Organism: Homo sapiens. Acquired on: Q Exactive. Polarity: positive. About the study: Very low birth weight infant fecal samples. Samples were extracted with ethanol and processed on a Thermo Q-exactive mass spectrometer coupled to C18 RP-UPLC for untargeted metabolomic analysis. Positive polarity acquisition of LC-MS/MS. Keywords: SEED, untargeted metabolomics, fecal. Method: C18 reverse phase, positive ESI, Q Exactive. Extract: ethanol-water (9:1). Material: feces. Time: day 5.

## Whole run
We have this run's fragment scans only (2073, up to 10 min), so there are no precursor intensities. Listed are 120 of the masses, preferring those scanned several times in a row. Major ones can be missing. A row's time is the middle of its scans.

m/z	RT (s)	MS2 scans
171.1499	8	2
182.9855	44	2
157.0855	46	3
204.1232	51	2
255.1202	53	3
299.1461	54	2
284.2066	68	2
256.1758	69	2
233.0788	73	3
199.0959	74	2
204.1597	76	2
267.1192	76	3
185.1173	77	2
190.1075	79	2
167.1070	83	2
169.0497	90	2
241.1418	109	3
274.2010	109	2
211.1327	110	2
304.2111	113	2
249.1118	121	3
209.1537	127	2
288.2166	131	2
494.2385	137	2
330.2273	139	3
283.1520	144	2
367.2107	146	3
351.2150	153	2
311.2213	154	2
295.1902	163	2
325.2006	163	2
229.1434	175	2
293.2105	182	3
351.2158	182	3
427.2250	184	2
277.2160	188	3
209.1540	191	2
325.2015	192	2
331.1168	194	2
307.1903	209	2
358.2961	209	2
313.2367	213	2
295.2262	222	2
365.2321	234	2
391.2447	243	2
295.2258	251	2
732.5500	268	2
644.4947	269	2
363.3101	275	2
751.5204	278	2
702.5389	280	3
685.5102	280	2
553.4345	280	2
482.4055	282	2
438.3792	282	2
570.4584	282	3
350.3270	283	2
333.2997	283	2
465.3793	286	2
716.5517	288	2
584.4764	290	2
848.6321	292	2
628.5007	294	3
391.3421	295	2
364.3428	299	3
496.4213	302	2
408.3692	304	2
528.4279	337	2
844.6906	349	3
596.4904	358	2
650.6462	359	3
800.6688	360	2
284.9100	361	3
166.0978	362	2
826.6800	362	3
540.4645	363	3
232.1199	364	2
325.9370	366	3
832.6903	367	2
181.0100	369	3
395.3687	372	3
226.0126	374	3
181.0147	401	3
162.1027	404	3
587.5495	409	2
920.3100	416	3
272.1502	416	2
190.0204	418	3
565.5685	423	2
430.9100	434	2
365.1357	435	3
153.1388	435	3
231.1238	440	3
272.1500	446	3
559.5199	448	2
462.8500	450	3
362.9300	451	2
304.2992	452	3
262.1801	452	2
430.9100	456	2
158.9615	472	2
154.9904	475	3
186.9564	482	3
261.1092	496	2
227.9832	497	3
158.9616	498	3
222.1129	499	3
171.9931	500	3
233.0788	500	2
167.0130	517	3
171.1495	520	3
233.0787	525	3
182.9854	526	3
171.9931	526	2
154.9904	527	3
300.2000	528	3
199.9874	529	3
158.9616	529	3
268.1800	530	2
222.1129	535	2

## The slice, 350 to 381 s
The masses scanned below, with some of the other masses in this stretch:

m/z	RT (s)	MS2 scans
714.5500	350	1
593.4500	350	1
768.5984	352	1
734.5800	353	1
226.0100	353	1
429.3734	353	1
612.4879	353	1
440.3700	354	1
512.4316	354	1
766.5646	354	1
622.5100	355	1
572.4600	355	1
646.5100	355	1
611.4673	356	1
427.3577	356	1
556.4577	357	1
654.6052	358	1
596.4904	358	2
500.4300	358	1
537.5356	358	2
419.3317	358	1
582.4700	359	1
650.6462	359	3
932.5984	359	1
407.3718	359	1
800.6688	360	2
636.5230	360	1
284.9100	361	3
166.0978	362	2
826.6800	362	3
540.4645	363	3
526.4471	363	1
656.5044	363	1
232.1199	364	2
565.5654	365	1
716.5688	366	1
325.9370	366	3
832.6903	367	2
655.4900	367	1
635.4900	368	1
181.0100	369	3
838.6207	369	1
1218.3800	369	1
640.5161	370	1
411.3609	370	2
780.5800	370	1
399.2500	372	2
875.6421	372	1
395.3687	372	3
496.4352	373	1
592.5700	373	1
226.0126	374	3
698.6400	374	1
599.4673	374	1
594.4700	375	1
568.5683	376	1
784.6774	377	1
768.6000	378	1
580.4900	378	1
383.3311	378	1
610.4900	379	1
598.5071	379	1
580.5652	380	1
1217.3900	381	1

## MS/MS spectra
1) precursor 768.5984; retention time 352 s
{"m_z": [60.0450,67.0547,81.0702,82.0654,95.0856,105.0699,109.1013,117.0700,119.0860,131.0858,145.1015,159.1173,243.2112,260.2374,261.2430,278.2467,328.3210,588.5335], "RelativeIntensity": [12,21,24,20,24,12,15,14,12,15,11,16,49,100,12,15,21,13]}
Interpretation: Tentatively the lipid HexCer 38:3;O3 (C44H81NO9, [M+H]+).
Fragment ions:
- 328.3210: C20H42NO2+
- 260.2374: C18H30N+
- 243.2112: C18H27+
- 159.1173: C12H15+
- 145.1015: C11H13+
- 131.0858: C10H11+
- 119.0860: C9H11+
- 117.0700: C9H9+
- 109.1013: C8H13+
- 105.0699: C8H9+
- 95.0856: C7H11+
- 82.0654: C5H8N+
- 81.0702: C6H9+
- 67.0547: C5H7+
- 60.0450: C2H6NO+

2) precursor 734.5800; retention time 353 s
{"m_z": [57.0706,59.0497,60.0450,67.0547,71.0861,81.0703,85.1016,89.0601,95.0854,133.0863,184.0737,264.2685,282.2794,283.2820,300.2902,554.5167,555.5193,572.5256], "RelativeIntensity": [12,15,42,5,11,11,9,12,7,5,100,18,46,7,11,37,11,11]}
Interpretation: Losses from the precursor: C6H10O5 to 572.5256, C6H12O6 to 554.5167. Small ions: 133.0863 C6H13O3+, 95.0854 C7H11+, 89.0601 C4H9O2+, 85.1016 C6H13+, 81.0703 C6H9+, 71.0861 C5H11+, 67.0547 C5H7+, 60.0450 C2H6NO+, 59.0497 C3H7O+, 57.0706 C4H9+. Formula candidates: C39H81N3O7P+ 0.11. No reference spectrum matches.

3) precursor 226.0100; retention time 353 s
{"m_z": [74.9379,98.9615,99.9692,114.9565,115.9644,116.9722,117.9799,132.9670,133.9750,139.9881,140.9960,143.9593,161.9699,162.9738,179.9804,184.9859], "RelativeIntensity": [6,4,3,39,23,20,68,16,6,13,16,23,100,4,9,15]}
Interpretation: Likely inorganic or metal-containing ion.

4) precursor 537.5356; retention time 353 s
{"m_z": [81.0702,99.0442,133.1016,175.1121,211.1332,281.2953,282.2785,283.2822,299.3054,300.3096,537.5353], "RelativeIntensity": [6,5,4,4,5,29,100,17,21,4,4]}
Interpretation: [M+H]+ of C34H68N2O2; a weak lead is N-[2-(hexadecanoylamino)ethyl]hexadecanamide, CCCCCCCCCCCCCCCC(=O)NCCNC(=O)CCCCCCCCCCCCCCC or something close to it. Class: Fatty Acyls.
Fragment ions:
- 537.5353: C34H69N2O2+ (precursor)
- 299.3054: C18H39N2O+
- 282.2785: C18H36NO+
- 281.2953: C18H37N2+
- 175.1121: C12H15O+
- 133.1016: C10H13+
- 99.0442: C5H7O2+
- 81.0702: C6H9+

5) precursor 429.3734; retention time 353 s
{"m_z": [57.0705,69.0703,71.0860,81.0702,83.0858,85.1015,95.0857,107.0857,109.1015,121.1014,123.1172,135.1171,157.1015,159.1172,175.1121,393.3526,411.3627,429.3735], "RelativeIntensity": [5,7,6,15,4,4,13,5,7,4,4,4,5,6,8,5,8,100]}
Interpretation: [M+H]+ of C29H48O2; a weak lead is CCC(CCC(C)C1CCC2C3C(=O)C=C4CC(O)CCC4(C)C3CCC12C)C(C)C or something close to it.
Fragment ions:
- 429.3735: C29H49O2+ (precursor)
- 411.3627: C29H47O+ loss of H2O
- 393.3526: C29H45+ loss of 2 H2O
- 175.1121: C12H15O+
- 159.1172: C12H15+
- 157.1015: C12H13+
- 135.1171: C10H15+
- 123.1172: C9H15+
- 121.1014: C9H13+
- 109.1015: C8H13+
- 107.0857: C8H11+
- 95.0857: C7H11+
- 85.1015: C6H13+
- 83.0858: C6H11+
- 81.0702: C6H9+
- 71.0860: C5H11+
- 69.0703: C5H9+
- 57.0705: C4H9+
Possible structures for C29H48O2 [M+H]+ (probability):
- CCC(CCC(C)C1CCC2C3C(=O)C=C4CC(O)CCC4(C)C3CCC12C)C(C)C, p=0.24
- 6alpha-hydroxystigmast-4-en-3-one, CCC(CCC(C)C1CCC2C3CC(O)C4=CC(=O)CCC4(C)C3CCC12C)C(C)C, p=0.10
- CCC(CCC(C)C1CCC2C3C(C=O)=C4CC(O)CCC4(C)C3CCC12C)C(C)C, p=0.05
- other, p=0.61

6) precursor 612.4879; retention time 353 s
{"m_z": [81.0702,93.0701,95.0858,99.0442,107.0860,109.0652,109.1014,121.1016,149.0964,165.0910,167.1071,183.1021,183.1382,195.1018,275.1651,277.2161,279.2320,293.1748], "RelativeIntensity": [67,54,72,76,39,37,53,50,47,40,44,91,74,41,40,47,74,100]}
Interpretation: Small ions: 149.0964 C10H13O+, 121.1016 C9H13+, 109.1014 C8H13+, 109.0652 C7H9O+, 107.0860 C8H11+, 99.0442 C5H7O2+, 95.0858 C7H11+, 93.0701 C7H9+, 81.0702 C6H9+. No formula scored well. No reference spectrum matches.

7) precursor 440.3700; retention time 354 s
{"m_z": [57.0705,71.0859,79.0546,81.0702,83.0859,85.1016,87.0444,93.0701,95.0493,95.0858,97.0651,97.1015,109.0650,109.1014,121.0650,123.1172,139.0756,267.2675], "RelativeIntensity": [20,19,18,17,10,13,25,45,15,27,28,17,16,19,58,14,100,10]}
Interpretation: Small ions: 123.1172 C9H15+, 121.0650 C8H9O+, 109.1014 C8H13+, 109.0650 C7H9O+, 97.1015 C7H13+, 97.0651 C6H9O+, 95.0858 C7H11+, 95.0493 C6H7O+, 93.0701 C7H9+, 87.0444 C4H7O2+, 85.1016 C6H13+, 83.0859 C6H11+, 81.0702 C6H9+, 79.0546 C6H7+, 71.0859 C5H11+, 57.0705 C4H9+. No formula scored well. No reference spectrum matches.

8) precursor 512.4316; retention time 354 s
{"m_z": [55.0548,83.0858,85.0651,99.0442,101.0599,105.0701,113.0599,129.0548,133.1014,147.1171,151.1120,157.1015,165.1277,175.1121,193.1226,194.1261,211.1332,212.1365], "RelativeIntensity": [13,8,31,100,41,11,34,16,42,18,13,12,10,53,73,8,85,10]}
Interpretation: C30H58NO5+; most likely C30H54O5 as [M+NH4]+. No structure assigned.
Fragment ions:
- 211.1332: C12H19O3+
- 193.1226: C12H17O2+
- 175.1121: C12H15O+
- 165.1277: C11H17O+
- 157.1015: C12H13+
- 151.1120: C10H15O+
- 147.1171: C11H15+
- 133.1014: C10H13+
- 129.0548: C6H9O3+
- 113.0599: C6H9O2+
- 105.0701: C8H9+
- 101.0599: C5H9O2+
- 99.0442: C5H7O2+
- 85.0651: C5H9O+
- 83.0858: C6H11+
- 55.0548: C4H7+

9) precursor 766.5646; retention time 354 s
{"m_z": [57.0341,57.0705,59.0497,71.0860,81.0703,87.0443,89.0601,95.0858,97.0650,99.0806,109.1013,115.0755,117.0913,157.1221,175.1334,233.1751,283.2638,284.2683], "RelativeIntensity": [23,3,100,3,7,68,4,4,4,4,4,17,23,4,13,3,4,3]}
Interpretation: Small ions: 117.0913 C6H13O2+, 87.0443 C4H7O2+, 81.0703 C6H9+, 59.0497 C3H7O+, 57.0341 C3H5O+. No formula scored well. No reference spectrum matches.

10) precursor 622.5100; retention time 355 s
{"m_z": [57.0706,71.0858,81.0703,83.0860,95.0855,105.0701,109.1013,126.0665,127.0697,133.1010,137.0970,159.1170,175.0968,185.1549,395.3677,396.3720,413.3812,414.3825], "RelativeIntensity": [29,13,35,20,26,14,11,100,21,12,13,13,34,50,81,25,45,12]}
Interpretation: Small ions: 159.1170 C12H15+, 137.0970 C9H13O+, 133.1010 C10H13+, 109.1013 C8H13+, 105.0701 C8H9+, 95.0855 C7H11+, 83.0860 C6H11+, 81.0703 C6H9+, 71.0858 C5H11+, 57.0706 C4H9+. No formula scored well. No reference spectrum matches.

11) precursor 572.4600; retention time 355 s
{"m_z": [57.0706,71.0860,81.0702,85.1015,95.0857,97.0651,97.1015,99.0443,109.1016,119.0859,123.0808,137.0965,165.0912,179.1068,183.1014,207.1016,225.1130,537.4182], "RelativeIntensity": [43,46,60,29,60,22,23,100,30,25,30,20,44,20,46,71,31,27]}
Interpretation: Small ions: 137.0965 C9H13O+, 123.0808 C8H11O+, 119.0859 C9H11+, 109.1016 C8H13+, 99.0443 C5H7O2+, 97.1015 C7H13+, 97.0651 C6H9O+, 95.0857 C7H11+, 85.1015 C6H13+, 81.0702 C6H9+, 71.0860 C5H11+, 57.0706 C4H9+. No formula scored well. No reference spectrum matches.

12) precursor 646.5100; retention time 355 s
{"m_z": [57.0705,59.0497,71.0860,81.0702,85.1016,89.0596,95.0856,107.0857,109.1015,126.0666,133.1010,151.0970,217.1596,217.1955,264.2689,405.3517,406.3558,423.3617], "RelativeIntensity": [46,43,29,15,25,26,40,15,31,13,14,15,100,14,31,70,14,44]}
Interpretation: Small ions: 133.1010 C10H13+, 109.1015 C8H13+, 107.0857 C8H11+, 95.0856 C7H11+, 89.0596 C4H9O2+, 85.1016 C6H13+, 81.0702 C6H9+, 71.0860 C5H11+, 59.0497 C3H7O+, 57.0705 C4H9+. No formula scored well. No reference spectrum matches.

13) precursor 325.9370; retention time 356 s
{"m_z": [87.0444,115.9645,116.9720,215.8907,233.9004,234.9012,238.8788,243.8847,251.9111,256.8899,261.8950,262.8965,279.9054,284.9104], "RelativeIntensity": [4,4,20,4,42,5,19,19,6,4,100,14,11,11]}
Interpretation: Likely inorganic or metal-containing ion.

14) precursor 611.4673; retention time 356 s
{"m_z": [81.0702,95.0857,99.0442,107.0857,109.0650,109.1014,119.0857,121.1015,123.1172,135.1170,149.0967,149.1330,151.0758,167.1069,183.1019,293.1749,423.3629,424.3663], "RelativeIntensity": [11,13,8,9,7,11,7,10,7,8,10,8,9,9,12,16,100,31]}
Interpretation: Tentative composition C39H63O5+.
Fragment ions:
- 423.3629: C30H47O+ loss of C9H16O4
- 293.1749: C17H25O4+
- 183.1019: C10H15O3+
- 167.1069: C10H15O2+
- 151.0758: C9H11O2+
- 149.1330: C11H17+
- 149.0967: C10H13O+
- 135.1170: C10H15+
- 123.1172: C9H15+
- 121.1015: C9H13+
- 119.0857: C9H11+
- 109.1014: C8H13+
- 109.0650: C7H9O+
- 107.0857: C8H11+
- 99.0442: C5H7O2+
- 95.0857: C7H11+
- 81.0702: C6H9+

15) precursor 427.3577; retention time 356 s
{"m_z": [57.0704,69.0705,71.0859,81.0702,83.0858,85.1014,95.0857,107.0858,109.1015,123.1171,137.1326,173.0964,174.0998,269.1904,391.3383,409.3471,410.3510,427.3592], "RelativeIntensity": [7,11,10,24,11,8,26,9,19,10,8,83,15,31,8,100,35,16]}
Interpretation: C29H47O2+; most likely C29H46O2 as [M+H]+. No structure assigned. Class: Steroids and steroid derivatives.
Fragment ions:
- 427.3592: C29H47O2+ (precursor)
- 409.3471: C29H45O+ loss of H2O
- 391.3383: C29H43+ loss of 2 H2O
- 269.1904: C19H25O+ loss of C10H22O
- 173.0964: C12H13O+
- 137.1326: C10H17+
- 123.1171: C9H15+
- 109.1015: C8H13+
- 107.0858: C8H11+
- 95.0857: C7H11+
- 85.1014: C6H13+
- 83.0858: C6H11+
- 81.0702: C6H9+
- 71.0859: C5H11+
- 69.0705: C5H9+
- 57.0704: C4H9+

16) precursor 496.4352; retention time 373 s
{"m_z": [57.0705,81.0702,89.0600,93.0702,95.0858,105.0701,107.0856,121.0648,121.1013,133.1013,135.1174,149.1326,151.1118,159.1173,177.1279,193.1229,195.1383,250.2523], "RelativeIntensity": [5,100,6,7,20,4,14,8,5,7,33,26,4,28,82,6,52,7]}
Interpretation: Tentative composition C30H58NO4+.
Fragment ions:
- 250.2523: C17H32N+
- 195.1383: C12H19O2+
- 193.1229: C12H17O2+
- 177.1279: C12H17O+
- 159.1173: C12H15+
- 151.1118: C10H15O+
- 149.1326: C11H17+
- 135.1174: C10H15+
- 133.1013: C10H13+
- 121.1013: C9H13+
- 121.0648: C8H9O+
- 107.0856: C8H11+
- 105.0701: C8H9+
- 95.0858: C7H11+
- 93.0702: C7H9+
- 81.0702: C6H9+
- 57.0705: C4H9+

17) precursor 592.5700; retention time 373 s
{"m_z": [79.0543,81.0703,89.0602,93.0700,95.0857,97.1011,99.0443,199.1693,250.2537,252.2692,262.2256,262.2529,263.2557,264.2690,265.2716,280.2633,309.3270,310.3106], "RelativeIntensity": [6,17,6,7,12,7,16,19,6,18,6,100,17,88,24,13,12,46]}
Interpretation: ceramide; Cer 38:2;O2; C38H73NO3; [M+H]+.
Fragment ions:
- 310.3106: C20H40NO+
- 280.2633: C18H34NO+
- 264.2690: C18H34N+
- 262.2529: C18H32N+
- 252.2692: C17H34N+
- 250.2537: C17H32N+
- 199.1693: C12H23O2+
- 99.0443: C5H7O2+
- 97.1011: C7H13+
- 95.0857: C7H11+
- 93.0700: C7H9+
- 81.0703: C6H9+
- 79.0543: C6H7+

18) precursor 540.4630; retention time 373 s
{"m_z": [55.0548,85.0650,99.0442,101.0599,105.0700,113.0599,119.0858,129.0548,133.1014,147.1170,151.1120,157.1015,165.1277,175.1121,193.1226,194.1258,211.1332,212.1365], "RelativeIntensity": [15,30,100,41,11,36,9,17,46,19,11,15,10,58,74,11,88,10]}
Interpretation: Tentative composition C32H62NO5+.
Fragment ions:
- 211.1332: C12H19O3+
- 193.1226: C12H17O2+
- 175.1121: C12H15O+
- 165.1277: C11H17O+
- 157.1015: C12H13+
- 151.1120: C10H15O+
- 147.1170: C11H15+
- 133.1014: C10H13+
- 129.0548: C6H9O3+
- 119.0858: C9H11+
- 113.0599: C6H9O2+
- 105.0700: C8H9+
- 101.0599: C5H9O2+
- 99.0442: C5H7O2+
- 85.0650: C5H9O+
- 55.0548: C4H7+

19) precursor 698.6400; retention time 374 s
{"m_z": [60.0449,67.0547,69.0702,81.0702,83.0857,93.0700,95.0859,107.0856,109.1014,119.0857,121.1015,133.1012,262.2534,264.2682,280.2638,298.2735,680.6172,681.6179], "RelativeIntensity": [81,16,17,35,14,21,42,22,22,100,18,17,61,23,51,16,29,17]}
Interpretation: Tentative composition C44H85NNaO3+. This ion alone may not settle the call.
Fragment ions:
- 681.6179: C44H82NaO3+ loss of NH3
- 298.2735: C18H36NO2+
- 280.2638: C18H34NO+
- 264.2682: C18H34N+
- 262.2534: C18H32N+
- 133.1012: C10H13+
- 121.1015: C9H13+
- 119.0857: C9H11+
- 109.1014: C8H13+
- 107.0856: C8H11+
- 95.0859: C7H11+
- 93.0700: C7H9+
- 83.0857: C6H11+
- 81.0702: C6H9+
- 69.0702: C5H9+
- 67.0547: C5H7+
- 60.0449: C2H6NO+

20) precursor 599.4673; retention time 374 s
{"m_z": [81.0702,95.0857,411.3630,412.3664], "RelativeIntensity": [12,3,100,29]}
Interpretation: C38H63O5+; most likely C38H62O5 as [M+H]+. No structure assigned.
Fragment ions:
- 411.3630: C29H47O+ loss of C9H16O4
- 81.0702: C6H9+
Possible structures for C38H62O5 [M+H]+ (probability):
- CCC(CCC(C)C1CCC2C3C(=O)C=C4CC(OC(=O)CCCCCCCC(=O)O)CCC4(C)C3CCC12C)C(C)C (in silico), p=0.13
- CCCCCCCCCCCCC=CC12C(=O)OC3(C)OC4(C)OC(=O)C(=CC1CCCCCCCCCCCC)C4C32, p=0.06
- other, p=0.81

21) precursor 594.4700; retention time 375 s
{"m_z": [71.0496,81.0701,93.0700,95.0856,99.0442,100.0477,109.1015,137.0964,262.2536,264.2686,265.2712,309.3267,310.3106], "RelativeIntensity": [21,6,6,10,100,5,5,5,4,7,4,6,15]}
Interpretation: Small ions: 137.0964 C9H13O+, 109.1015 C8H13+, 99.0442 C5H7O2+, 95.0856 C7H11+, 93.0700 C7H9+, 81.0701 C6H9+, 71.0496 C4H7O+. No formula scored well. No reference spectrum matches.

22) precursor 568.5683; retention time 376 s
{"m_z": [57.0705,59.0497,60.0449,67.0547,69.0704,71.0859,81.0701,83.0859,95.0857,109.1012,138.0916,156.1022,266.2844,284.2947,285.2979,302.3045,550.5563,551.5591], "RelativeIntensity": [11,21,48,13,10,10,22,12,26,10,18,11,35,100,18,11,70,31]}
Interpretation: Probably Cer 36:0;O2, C36H73NO3, as [M+H]+.
Fragment ions:
- 550.5563: C36H72NO2+ loss of H2O
- 302.3045: C18H40NO2+
- 284.2947: C18H38NO+
- 266.2844: C18H36N+
- 156.1022: C8H14NO2+
- 138.0916: C8H12NO+
- 109.1012: C8H13+
- 95.0857: C7H11+
- 83.0859: C6H11+
- 81.0701: C6H9+
- 71.0859: C5H11+
- 69.0704: C5H9+
- 67.0547: C5H7+
- 60.0449: C2H6NO+
- 59.0497: C3H7O+
- 57.0705: C4H9+

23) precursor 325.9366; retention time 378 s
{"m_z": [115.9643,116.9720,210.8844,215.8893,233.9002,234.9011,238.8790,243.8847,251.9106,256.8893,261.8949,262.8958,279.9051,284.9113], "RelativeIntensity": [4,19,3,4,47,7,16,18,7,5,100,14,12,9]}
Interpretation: Likely inorganic or metal-containing ion.

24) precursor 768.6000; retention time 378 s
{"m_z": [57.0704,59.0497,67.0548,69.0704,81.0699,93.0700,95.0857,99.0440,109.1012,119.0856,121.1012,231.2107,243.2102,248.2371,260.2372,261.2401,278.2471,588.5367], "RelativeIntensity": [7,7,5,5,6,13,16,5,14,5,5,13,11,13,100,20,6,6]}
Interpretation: Tentatively the lipid HexCer 38:3;O3 (C44H81NO9, [M+H]+).
Fragment ions:
- 588.5367: C38H70NO3+ loss of C6H12O6
- 278.2471: C18H32NO+
- 260.2372: C18H30N+
- 248.2371: C17H30N+
- 243.2102: C18H27+
- 231.2107: C17H27+
- 121.1012: C9H13+
- 119.0856: C9H11+
- 109.1012: C8H13+
- 99.0440: C5H7O2+
- 95.0857: C7H11+
- 93.0700: C7H9+
- 81.0699: C6H9+
- 69.0704: C5H9+
- 67.0548: C5H7+
- 59.0497: C3H7O+
- 57.0704: C4H9+

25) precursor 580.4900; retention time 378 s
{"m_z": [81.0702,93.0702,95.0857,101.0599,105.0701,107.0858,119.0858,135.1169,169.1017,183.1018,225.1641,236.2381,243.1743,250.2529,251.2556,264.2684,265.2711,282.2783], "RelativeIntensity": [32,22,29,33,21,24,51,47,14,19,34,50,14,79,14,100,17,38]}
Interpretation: Small ions: 169.1017 C13H13+, 135.1169 C10H15+, 119.0858 C9H11+, 107.0858 C8H11+, 105.0701 C8H9+, 101.0599 C5H9O2+, 95.0857 C7H11+, 93.0702 C7H9+, 81.0702 C6H9+. No formula scored well. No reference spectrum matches.

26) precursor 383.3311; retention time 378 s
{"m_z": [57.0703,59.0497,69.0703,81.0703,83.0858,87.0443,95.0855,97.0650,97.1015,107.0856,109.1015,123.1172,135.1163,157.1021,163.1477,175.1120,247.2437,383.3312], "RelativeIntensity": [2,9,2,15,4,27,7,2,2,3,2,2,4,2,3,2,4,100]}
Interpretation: Ion formula C27H43O+; adduct and structure open.
Fragment ions:
- 383.3312: C27H43O+ (precursor)
- 247.2437: C18H31+ loss of C9H12O
- 175.1120: C12H15O+
- 163.1477: C12H19+
- 157.1021: C12H13+
- 135.1163: C10H15+
- 123.1172: C9H15+
- 109.1015: C8H13+
- 107.0856: C8H11+
- 97.1015: C7H13+
- 97.0650: C6H9O+
- 95.0855: C7H11+
- 83.0858: C6H11+
- 81.0703: C6H9+
- 69.0703: C5H9+
- 59.0497: C3H7O+
- 57.0703: C4H9+
Possible structures for C27H42O [M+H]+ (probability):
- 3,5-cholestadien-7-one, CC(C)CCCC(C)C1CCC2C3C(=O)C=C4C=CCCC4(C)C3CCC12C, p=0.21
- Cholest-4,6-Dien-3-One, CC(C)CCCC(C)C1CCC2C3C=CC4=CC(=O)CCC4(C)C3CCC12C, p=0.10
- other, p=0.69

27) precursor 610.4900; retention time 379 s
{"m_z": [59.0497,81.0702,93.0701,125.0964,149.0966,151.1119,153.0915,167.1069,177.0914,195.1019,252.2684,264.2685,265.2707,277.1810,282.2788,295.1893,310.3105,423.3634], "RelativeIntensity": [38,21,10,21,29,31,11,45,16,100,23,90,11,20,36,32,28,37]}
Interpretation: Small ions: 149.0966 C10H13O+, 125.0964 C8H13O+, 93.0701 C7H9+, 81.0702 C6H9+, 59.0497 C3H7O+. Formula candidates: C32H68NO9+ 0.37. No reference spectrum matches.

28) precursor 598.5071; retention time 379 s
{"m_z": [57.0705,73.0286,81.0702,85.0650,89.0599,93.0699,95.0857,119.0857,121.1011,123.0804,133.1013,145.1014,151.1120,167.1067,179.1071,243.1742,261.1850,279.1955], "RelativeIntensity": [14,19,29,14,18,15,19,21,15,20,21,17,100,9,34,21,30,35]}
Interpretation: Tentative composition C35H68NO6+. This scan alone may not settle the call.
Fragment ions:
- 279.1955: C17H27O3+
- 261.1850: C17H25O2+
- 243.1742: C17H23O+
- 179.1071: C11H15O2+
- 167.1067: C10H15O2+
- 151.1120: C10H15O+
- 145.1014: C11H13+
- 133.1013: C10H13+
- 123.0804: C8H11O+
- 121.1011: C9H13+
- 119.0857: C9H11+
- 95.0857: C7H11+
- 93.0699: C7H9+
- 85.0650: C5H9O+
- 81.0702: C6H9+
- 73.0286: C3H5O2+
- 57.0705: C4H9+

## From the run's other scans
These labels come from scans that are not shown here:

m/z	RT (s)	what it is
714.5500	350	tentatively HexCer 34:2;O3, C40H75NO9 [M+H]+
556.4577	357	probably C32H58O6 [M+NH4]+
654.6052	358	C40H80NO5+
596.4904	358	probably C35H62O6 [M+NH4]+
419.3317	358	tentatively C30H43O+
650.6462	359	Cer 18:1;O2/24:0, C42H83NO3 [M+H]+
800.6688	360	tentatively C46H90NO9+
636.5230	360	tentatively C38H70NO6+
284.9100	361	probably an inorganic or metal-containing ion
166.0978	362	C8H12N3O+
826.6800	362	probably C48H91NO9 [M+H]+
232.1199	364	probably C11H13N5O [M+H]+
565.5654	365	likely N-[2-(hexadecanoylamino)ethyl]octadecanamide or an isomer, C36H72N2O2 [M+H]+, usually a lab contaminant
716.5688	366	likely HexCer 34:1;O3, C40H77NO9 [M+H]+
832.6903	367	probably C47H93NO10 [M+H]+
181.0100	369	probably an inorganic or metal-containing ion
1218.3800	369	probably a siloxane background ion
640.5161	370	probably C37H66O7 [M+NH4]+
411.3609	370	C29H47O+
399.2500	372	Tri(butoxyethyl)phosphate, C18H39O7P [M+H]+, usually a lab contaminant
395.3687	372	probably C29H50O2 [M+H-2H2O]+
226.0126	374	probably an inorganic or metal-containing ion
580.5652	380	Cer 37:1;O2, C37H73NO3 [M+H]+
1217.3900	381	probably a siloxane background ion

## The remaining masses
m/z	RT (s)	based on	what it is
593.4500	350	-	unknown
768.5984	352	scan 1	tentatively HexCer 38:3;O3, C44H81NO9 [M+H]+
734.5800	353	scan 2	unknown
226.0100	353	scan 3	probably an inorganic or metal-containing ion
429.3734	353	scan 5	tentatively CCC(CCC(C)C1CCC2C3C(=O)C=C4CC(O)CCC4(C)C3CCC12C)C(C)C or an isomer, C29H48O2 [M+H]+
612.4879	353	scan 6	unknown
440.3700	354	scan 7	unknown
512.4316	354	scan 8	probably C30H54O5 [M+NH4]+
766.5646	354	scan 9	unknown
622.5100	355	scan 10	unknown
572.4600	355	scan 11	unknown
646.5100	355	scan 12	unknown
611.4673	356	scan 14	tentatively C39H63O5+
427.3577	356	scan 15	probably C29H46O2 [M+H]+
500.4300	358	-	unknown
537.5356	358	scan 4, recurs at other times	tentatively N-[2-(hexadecanoylamino)ethyl]hexadecanamide or an isomer, C34H68N2O2 [M+H]+, usually a lab contaminant (perhaps background, or a peak's tail)
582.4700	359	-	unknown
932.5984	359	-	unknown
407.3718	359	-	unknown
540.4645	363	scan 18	tentatively C32H62NO5+
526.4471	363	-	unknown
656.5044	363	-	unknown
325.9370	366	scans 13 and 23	probably an inorganic or metal-containing ion
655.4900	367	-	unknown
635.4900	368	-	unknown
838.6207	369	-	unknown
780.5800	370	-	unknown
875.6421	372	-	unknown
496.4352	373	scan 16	tentatively C30H58NO4+
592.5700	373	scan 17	Cer 38:2;O2, C38H73NO3 [M+H]+
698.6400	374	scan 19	tentatively C44H85NNaO3+
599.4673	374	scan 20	probably C38H62O5 [M+H]+
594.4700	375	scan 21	unknown
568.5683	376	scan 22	likely Cer 36:0;O2, C36H73NO3 [M+H]+
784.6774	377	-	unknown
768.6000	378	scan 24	tentatively HexCer 38:3;O3, C44H81NO9 [M+H]+
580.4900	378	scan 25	unknown
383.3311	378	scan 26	C27H43O+
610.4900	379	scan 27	unknown
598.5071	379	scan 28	tentatively C35H68NO6+